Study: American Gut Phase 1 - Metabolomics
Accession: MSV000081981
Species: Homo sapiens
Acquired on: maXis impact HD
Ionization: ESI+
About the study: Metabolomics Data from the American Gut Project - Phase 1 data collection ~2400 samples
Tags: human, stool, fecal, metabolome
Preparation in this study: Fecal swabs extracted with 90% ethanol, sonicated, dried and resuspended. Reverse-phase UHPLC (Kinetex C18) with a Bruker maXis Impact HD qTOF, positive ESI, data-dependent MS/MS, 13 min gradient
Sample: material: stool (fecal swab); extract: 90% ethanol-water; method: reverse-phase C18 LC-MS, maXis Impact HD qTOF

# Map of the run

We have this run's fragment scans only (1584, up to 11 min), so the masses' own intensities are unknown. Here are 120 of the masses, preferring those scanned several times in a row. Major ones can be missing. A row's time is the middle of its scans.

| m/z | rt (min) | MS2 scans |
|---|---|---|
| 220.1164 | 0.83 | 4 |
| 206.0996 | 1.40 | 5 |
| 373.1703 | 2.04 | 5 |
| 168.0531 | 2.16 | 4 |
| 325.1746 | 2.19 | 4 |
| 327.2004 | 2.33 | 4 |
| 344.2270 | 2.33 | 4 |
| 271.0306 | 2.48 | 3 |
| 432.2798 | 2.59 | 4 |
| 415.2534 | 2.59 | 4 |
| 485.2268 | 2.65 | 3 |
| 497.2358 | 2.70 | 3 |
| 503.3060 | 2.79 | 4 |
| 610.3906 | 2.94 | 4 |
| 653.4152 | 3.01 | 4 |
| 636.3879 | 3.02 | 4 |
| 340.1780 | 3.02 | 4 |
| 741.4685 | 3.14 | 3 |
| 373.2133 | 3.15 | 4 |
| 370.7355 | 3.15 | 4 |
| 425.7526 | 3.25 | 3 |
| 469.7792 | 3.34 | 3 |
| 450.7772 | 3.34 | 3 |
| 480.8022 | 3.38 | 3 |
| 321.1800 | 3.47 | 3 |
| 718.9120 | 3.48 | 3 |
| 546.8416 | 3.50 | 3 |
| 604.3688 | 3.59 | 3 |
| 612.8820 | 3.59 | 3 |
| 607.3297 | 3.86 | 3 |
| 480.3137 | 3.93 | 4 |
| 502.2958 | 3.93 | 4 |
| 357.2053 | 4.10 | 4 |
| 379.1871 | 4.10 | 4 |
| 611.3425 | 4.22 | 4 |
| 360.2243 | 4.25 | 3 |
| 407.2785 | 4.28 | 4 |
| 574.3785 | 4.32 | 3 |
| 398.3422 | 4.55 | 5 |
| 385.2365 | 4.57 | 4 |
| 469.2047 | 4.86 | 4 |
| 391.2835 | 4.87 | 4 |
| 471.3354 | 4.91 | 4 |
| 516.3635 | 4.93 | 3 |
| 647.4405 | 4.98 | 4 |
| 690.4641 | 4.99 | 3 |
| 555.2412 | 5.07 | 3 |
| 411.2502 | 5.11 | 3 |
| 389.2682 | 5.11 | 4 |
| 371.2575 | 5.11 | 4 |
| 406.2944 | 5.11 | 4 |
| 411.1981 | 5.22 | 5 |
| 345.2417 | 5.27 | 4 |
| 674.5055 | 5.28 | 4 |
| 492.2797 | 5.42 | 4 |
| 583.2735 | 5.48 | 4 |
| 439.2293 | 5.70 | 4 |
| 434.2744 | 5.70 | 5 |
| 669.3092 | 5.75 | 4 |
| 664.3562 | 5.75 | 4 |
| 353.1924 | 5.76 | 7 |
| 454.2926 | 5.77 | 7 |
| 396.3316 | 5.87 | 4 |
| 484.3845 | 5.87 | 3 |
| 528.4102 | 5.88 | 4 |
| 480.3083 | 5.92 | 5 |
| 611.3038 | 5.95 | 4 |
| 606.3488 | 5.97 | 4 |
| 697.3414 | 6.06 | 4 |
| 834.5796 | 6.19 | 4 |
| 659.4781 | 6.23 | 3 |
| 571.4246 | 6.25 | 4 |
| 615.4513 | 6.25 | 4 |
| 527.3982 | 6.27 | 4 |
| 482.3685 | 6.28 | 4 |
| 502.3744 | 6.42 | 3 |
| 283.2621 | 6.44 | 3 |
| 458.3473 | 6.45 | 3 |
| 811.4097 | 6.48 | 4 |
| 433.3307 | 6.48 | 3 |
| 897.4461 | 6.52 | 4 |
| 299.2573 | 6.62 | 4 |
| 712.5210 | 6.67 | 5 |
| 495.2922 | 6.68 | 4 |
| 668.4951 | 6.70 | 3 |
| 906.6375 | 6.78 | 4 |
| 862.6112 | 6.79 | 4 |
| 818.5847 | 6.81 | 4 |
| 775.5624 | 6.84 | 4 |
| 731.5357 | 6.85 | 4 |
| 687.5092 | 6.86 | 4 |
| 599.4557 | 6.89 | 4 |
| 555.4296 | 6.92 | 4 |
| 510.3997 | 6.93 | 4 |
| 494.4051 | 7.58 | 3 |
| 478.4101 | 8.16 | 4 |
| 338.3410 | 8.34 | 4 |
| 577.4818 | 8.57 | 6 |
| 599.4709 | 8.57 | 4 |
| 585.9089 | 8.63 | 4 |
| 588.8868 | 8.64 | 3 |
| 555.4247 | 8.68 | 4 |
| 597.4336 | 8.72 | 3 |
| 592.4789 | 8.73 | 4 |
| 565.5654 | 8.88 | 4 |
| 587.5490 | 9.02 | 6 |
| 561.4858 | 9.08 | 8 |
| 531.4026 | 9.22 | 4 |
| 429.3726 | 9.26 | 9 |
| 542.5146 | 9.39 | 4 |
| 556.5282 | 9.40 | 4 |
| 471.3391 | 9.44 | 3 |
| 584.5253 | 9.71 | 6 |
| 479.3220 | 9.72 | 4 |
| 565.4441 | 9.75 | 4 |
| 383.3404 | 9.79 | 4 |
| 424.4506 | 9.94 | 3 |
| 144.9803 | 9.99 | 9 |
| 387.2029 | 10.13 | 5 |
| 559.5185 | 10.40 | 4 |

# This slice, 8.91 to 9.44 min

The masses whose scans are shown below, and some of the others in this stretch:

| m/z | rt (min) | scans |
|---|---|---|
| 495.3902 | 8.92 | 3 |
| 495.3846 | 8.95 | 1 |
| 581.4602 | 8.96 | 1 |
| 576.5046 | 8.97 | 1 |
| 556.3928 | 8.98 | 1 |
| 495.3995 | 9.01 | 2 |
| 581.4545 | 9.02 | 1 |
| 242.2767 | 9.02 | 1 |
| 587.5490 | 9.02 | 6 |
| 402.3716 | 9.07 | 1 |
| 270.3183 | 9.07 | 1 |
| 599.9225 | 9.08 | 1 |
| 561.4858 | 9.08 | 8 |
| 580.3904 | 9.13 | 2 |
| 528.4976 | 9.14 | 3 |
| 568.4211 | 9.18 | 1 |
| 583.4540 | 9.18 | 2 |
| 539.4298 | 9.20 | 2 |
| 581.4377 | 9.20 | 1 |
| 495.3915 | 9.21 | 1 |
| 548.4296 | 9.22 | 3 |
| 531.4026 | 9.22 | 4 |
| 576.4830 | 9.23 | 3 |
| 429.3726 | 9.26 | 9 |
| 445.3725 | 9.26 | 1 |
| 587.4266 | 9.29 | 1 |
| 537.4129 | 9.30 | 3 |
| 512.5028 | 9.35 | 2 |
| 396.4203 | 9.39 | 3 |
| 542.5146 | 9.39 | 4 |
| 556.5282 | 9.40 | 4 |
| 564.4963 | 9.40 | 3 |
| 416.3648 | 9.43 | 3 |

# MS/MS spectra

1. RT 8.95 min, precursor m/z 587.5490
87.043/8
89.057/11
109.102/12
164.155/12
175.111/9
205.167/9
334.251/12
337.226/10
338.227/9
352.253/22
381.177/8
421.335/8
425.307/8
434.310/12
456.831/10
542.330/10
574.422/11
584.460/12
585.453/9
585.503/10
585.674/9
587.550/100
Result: Best ion formula, uncertain: C36H72N2NaO2+. Another ion of the same compound would help confirm this.

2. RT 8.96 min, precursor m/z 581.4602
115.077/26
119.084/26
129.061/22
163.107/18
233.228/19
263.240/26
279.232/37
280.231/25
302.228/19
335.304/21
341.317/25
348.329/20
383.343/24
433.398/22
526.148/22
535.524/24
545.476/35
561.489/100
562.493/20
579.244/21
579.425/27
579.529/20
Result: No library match. No formula scored well. Fragments with one fitting formula: 163.107 C6H15N2O3+.

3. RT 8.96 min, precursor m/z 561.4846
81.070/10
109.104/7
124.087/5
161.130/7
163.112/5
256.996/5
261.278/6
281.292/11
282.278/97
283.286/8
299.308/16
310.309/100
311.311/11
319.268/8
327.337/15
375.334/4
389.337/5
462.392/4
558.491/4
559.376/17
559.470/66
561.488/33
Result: Best ion formula, uncertain: C36H65O4+. This scan alone may not settle the call.

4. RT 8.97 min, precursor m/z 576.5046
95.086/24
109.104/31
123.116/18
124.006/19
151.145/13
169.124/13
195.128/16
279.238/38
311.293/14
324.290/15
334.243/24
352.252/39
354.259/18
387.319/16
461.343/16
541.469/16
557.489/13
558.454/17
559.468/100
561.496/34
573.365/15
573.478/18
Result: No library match. No formula scored well. Fragments with one fitting formula: 123.116 C9H15+, 95.086 C7H11+.

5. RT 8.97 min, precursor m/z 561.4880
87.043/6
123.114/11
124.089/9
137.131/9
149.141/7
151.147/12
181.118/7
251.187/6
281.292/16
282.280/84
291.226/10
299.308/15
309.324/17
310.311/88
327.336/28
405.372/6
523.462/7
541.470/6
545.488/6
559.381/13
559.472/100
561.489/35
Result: Best ion formula, uncertain: C36H65O4+. This scan alone may not settle the call. Some main peaks are unassigned, so the spectrum may be mixed.

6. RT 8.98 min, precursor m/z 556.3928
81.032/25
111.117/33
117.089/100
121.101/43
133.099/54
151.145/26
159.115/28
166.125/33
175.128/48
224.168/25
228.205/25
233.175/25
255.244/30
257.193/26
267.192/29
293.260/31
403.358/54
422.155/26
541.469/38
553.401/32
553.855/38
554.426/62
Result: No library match. No formula scored well. Fragments with one fitting formula: 121.101 C9H13+, 111.117 C8H15+.

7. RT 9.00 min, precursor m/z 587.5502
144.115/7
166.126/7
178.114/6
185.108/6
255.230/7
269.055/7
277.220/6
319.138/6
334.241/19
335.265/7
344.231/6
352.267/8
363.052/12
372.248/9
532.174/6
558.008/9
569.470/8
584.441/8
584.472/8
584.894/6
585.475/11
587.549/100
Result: Best ion formula, uncertain: C36H72N2NaO2+. Another ion of the same compound would help confirm this.

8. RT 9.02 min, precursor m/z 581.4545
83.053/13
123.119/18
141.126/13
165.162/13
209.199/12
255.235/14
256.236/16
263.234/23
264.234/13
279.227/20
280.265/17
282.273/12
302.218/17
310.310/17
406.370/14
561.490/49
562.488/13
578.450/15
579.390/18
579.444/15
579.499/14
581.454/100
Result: Best ion formula, uncertain: C36H62NaO4+. Another ion of the same compound would help confirm this. Some main peaks are unassigned, so the spectrum may be mixed.

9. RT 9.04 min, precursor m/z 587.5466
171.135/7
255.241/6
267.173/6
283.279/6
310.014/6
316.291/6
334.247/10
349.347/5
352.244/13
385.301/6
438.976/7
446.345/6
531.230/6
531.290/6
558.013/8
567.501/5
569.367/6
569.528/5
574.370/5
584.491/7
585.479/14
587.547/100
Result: Best ion formula, uncertain: C36H72N2NaO2+. Another ion of the same compound would help confirm this.

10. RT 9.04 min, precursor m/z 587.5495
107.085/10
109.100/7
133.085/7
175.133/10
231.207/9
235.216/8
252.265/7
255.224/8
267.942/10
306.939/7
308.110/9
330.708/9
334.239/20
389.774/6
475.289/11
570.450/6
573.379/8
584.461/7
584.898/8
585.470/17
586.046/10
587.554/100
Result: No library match. No formula scored well. Fragments with one fitting formula: 107.085 C8H11+.

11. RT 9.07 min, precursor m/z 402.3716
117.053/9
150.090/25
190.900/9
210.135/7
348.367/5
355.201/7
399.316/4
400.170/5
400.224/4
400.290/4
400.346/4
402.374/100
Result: Best ion formula, uncertain: C27H48NO+. This scan alone may not settle the call.

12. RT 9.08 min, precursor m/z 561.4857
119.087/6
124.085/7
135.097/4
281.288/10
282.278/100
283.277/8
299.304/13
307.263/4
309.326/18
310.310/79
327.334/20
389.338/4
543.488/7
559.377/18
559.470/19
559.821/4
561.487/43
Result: Best ion formula, uncertain: C36H65O4+. This scan alone may not settle the call. Some main peaks are unassigned, so the spectrum may be mixed.

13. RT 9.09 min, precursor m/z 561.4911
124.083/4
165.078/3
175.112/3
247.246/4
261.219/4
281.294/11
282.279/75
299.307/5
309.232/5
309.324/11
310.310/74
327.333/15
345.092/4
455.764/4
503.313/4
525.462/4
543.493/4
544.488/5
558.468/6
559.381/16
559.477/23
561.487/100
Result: Best ion formula, uncertain: C36H65O4+. This scan alone may not settle the call.

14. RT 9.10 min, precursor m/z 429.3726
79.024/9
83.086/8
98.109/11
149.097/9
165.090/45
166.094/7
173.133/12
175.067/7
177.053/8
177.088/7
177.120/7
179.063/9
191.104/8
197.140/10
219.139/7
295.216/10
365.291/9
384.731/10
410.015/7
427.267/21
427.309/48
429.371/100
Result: Best ion formula, uncertain: C29H49O2+.

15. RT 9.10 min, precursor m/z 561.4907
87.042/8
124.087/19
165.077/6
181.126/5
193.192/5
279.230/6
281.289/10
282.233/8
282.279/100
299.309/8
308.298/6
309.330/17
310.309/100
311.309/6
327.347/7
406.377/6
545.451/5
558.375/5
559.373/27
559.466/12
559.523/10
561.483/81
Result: Best ion formula, uncertain: C36H65O4+. This scan alone may not settle the call.

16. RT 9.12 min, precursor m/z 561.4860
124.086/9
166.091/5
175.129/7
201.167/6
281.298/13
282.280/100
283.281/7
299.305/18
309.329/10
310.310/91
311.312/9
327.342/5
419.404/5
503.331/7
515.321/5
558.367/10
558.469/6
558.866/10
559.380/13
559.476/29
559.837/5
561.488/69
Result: Best ion formula, uncertain: C36H65O4+. This scan alone may not settle the call.

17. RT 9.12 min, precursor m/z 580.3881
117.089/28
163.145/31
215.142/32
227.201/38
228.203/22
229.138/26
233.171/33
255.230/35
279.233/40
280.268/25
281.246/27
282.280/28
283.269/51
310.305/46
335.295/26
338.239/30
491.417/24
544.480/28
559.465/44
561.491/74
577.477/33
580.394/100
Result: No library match. No formula scored well.

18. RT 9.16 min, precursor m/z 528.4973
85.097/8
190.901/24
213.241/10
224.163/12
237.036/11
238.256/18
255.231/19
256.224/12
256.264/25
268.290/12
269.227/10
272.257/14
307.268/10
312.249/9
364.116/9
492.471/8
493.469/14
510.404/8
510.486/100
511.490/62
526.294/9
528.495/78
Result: Likely the lipid Cer 32:0;O3 (C32H65NO4, [M+H]+).

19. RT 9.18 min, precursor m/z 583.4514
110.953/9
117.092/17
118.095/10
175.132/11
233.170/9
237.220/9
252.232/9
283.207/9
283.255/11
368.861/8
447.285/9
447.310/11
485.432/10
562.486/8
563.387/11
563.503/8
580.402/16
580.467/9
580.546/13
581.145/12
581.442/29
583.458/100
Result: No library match. No formula scored well.

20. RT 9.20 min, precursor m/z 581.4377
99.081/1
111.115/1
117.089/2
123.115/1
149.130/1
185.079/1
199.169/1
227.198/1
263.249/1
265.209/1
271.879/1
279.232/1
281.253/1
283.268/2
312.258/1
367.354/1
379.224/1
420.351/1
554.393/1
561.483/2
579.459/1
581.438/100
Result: Best ion formula, uncertain: C32H62NaO7+. Another ion of the same compound would help confirm this.

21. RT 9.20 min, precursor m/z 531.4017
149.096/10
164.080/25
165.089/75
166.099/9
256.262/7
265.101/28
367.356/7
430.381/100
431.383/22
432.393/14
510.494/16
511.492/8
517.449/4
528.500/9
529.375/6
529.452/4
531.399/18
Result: Best ion formula, uncertain: C33H55O5+. This scan alone may not settle the call.

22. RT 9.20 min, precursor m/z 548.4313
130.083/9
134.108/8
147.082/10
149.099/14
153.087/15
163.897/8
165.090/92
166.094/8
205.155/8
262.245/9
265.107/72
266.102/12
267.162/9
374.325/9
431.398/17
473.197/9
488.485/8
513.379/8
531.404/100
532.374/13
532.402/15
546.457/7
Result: Tentatively vitamin e succinate, Cc1c(C)c2c(c(C)c1OC(=O)CCC(=O)O)CCC(C)(CCCC(C)CCCC(C)CCCC(C)C)O2 or a related isomer (C33H54O5, [M+NH4]+). Estimated probability 0.57.
Peak assignments: 531.404 = C33H55O5+ (NH3 lost); 374.325 = C21H44NO4+; 266.102 = C13H16NO5+; 265.107 = C14H17O5+; 165.090 = C10H13O2+

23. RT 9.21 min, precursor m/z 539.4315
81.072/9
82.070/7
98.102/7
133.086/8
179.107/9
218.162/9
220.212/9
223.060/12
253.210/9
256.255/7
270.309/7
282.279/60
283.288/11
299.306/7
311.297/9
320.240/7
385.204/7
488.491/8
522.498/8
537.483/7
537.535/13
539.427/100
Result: Best ion formula, uncertain: C32H59O6+. The call may need more than this one scan.

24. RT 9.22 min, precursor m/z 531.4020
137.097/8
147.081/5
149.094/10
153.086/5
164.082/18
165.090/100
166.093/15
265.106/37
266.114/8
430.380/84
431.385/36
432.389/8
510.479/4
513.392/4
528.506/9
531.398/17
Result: Elutes with scan 22, and the two masses fit one molecule, C33H54O5, as [M+NH4]+ there and [M+H]+ here. The ion is then C33H55O5+.

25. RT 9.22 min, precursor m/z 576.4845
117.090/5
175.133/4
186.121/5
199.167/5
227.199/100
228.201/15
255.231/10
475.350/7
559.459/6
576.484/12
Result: Tentatively CCCCCCCCCCCC(=O)OCCOCCOCCOCCOC(=O)CCCCCCCCCCC or a related isomer (C32H62O7, [M+NH4]+). Estimated probability 0.61. Likely class: Glycerolipids.
Peak assignments: 576.484 = C32H66NO7+ precursor; 559.459 = C32H63O7+ (NH3 lost); 255.231 = C16H31O2+; 227.199 = C14H27O2+; 175.133 = C9H19O3+; 117.090 = C6H13O2+

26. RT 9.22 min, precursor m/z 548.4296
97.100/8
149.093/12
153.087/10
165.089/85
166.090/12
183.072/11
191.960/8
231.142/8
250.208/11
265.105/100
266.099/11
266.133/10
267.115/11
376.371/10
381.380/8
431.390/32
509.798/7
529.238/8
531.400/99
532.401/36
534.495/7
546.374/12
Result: Best ion formula, uncertain: C33H58NO5+. Estimated probability 0.90. Likely class: Prenol lipids.
Peak assignments: 531.400 = C33H55O5+ (NH3 lost); 265.105 = C14H17O5+

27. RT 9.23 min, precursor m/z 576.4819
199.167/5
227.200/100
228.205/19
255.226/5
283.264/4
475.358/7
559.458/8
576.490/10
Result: Tentatively CCCCCCCCCCCC(=O)OCCOCCOCCOCCOC(=O)CCCCCCCCCCC or a related isomer (C32H62O7, [M+NH4]+). Estimated probability 0.61. Likely class: Glycerolipids.
Peak assignments: 559.458 = C32H63O7+ (NH3 lost); 227.200 = C14H27O2+

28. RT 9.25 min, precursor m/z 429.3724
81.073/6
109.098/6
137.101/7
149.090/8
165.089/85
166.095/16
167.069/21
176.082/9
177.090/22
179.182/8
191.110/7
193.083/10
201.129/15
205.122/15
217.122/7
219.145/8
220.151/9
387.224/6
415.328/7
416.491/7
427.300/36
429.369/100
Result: Composition C29H49O2+; not identified further.

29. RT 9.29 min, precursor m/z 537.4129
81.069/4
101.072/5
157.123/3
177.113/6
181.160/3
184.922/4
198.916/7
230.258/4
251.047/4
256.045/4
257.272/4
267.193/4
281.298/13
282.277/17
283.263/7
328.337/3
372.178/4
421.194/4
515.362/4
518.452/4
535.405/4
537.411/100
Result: Best ion formula, uncertain: C30H58NaO6+. Another ion of the same compound would help confirm this.

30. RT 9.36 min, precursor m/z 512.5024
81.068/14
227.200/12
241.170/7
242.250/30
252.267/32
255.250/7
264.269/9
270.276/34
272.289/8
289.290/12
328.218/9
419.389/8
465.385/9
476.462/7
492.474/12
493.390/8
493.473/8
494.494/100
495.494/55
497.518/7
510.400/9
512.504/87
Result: C32H66NO3+; most likely C32H65NO3 as [M+H]+. No structure assigned.

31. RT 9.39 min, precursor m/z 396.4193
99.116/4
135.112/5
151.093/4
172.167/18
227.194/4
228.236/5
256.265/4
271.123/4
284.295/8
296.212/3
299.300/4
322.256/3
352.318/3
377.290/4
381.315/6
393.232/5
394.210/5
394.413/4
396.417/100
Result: Best ion formula, uncertain: C26H54NO+. This scan alone may not settle the call.

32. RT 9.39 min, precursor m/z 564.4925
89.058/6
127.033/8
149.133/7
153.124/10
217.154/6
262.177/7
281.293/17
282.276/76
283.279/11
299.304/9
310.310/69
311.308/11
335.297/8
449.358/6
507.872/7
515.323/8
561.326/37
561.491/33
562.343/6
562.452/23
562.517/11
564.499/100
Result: Best ion formula, uncertain: C33H67NNaO4+. Another ion of the same compound would help confirm this. Some main peaks are unassigned, so the spectrum may be mixed.

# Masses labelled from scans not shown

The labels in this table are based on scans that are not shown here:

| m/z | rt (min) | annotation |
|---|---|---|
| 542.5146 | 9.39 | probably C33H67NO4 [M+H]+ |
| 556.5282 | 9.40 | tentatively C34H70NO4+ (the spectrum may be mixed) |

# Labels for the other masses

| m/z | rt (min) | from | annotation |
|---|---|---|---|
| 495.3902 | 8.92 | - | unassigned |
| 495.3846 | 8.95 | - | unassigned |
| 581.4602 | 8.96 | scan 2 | unassigned |
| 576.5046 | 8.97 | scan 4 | unassigned |
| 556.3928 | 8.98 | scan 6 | unassigned |
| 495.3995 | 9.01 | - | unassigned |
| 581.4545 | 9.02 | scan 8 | tentatively C36H62NaO4+ (the spectrum may be mixed) |
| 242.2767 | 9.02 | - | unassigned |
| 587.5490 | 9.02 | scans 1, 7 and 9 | tentatively C36H72N2NaO2+ |
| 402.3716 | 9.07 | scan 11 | tentatively C27H48NO+ |
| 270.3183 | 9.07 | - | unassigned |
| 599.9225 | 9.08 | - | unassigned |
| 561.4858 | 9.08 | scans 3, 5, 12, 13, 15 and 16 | tentatively C36H65O4+ |
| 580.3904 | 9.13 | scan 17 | unassigned |
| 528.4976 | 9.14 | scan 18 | likely Cer 32:0;O3, C32H65NO4 [M+H]+ |
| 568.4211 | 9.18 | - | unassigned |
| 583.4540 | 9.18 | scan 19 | unassigned |
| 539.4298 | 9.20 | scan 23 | tentatively C32H59O6+ |
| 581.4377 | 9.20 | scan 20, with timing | probably [M+Na]+ of the molecule that gives 576.4830 (C32H62O7), usually a lab contaminant |
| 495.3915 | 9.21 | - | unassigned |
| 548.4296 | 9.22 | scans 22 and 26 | tentatively vitamin e succinate or an isomer, C33H54O5 [M+NH4]+ |
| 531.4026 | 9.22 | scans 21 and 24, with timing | probably [M+H]+ of the molecule that gives 548.4296 (tentatively vitamin e succinate or an isomer) |
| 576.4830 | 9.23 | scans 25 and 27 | tentatively CCCCCCCCCCCC(=O)OCCOCCOCCOCCOC(=O)CCCCCCCCCCC or an isomer, C32H62O7 [M+NH4]+, usually a lab contaminant |
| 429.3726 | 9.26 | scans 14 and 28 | tentatively C29H49O2+ |
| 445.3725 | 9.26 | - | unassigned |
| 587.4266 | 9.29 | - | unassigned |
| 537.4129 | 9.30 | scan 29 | tentatively C30H58NaO6+ |
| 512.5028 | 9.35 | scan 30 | probably C32H65NO3 [M+H]+ |
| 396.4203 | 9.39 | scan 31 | tentatively C26H54NO+ |
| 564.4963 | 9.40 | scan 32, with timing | probably [M+Na]+ of the molecule that gives 542.5146 (C33H67NO4) |
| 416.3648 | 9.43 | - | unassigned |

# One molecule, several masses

- At 9.22 min, 2 masses probably come from one molecule, tentatively vitamin e succinate or an isomer (C33H54O5): 548.4296 [M+NH4]+ and 531.4026 [M+H]+.
- At 9.23 min, 2 masses probably come from one molecule, tentatively CCCCCCCCCCCC(=O)OCCOCCOCCOCCOC(=O)CCCCCCCCCCC or an isomer (C32H62O7), usually a lab contaminant: 576.4830 [M+NH4]+ and 581.4377 [M+Na]+.
- At 9.39 min, 2 masses probably come from one molecule, C33H67NO4: 542.5146 [M+H]+ and 564.4963 [M+Na]+.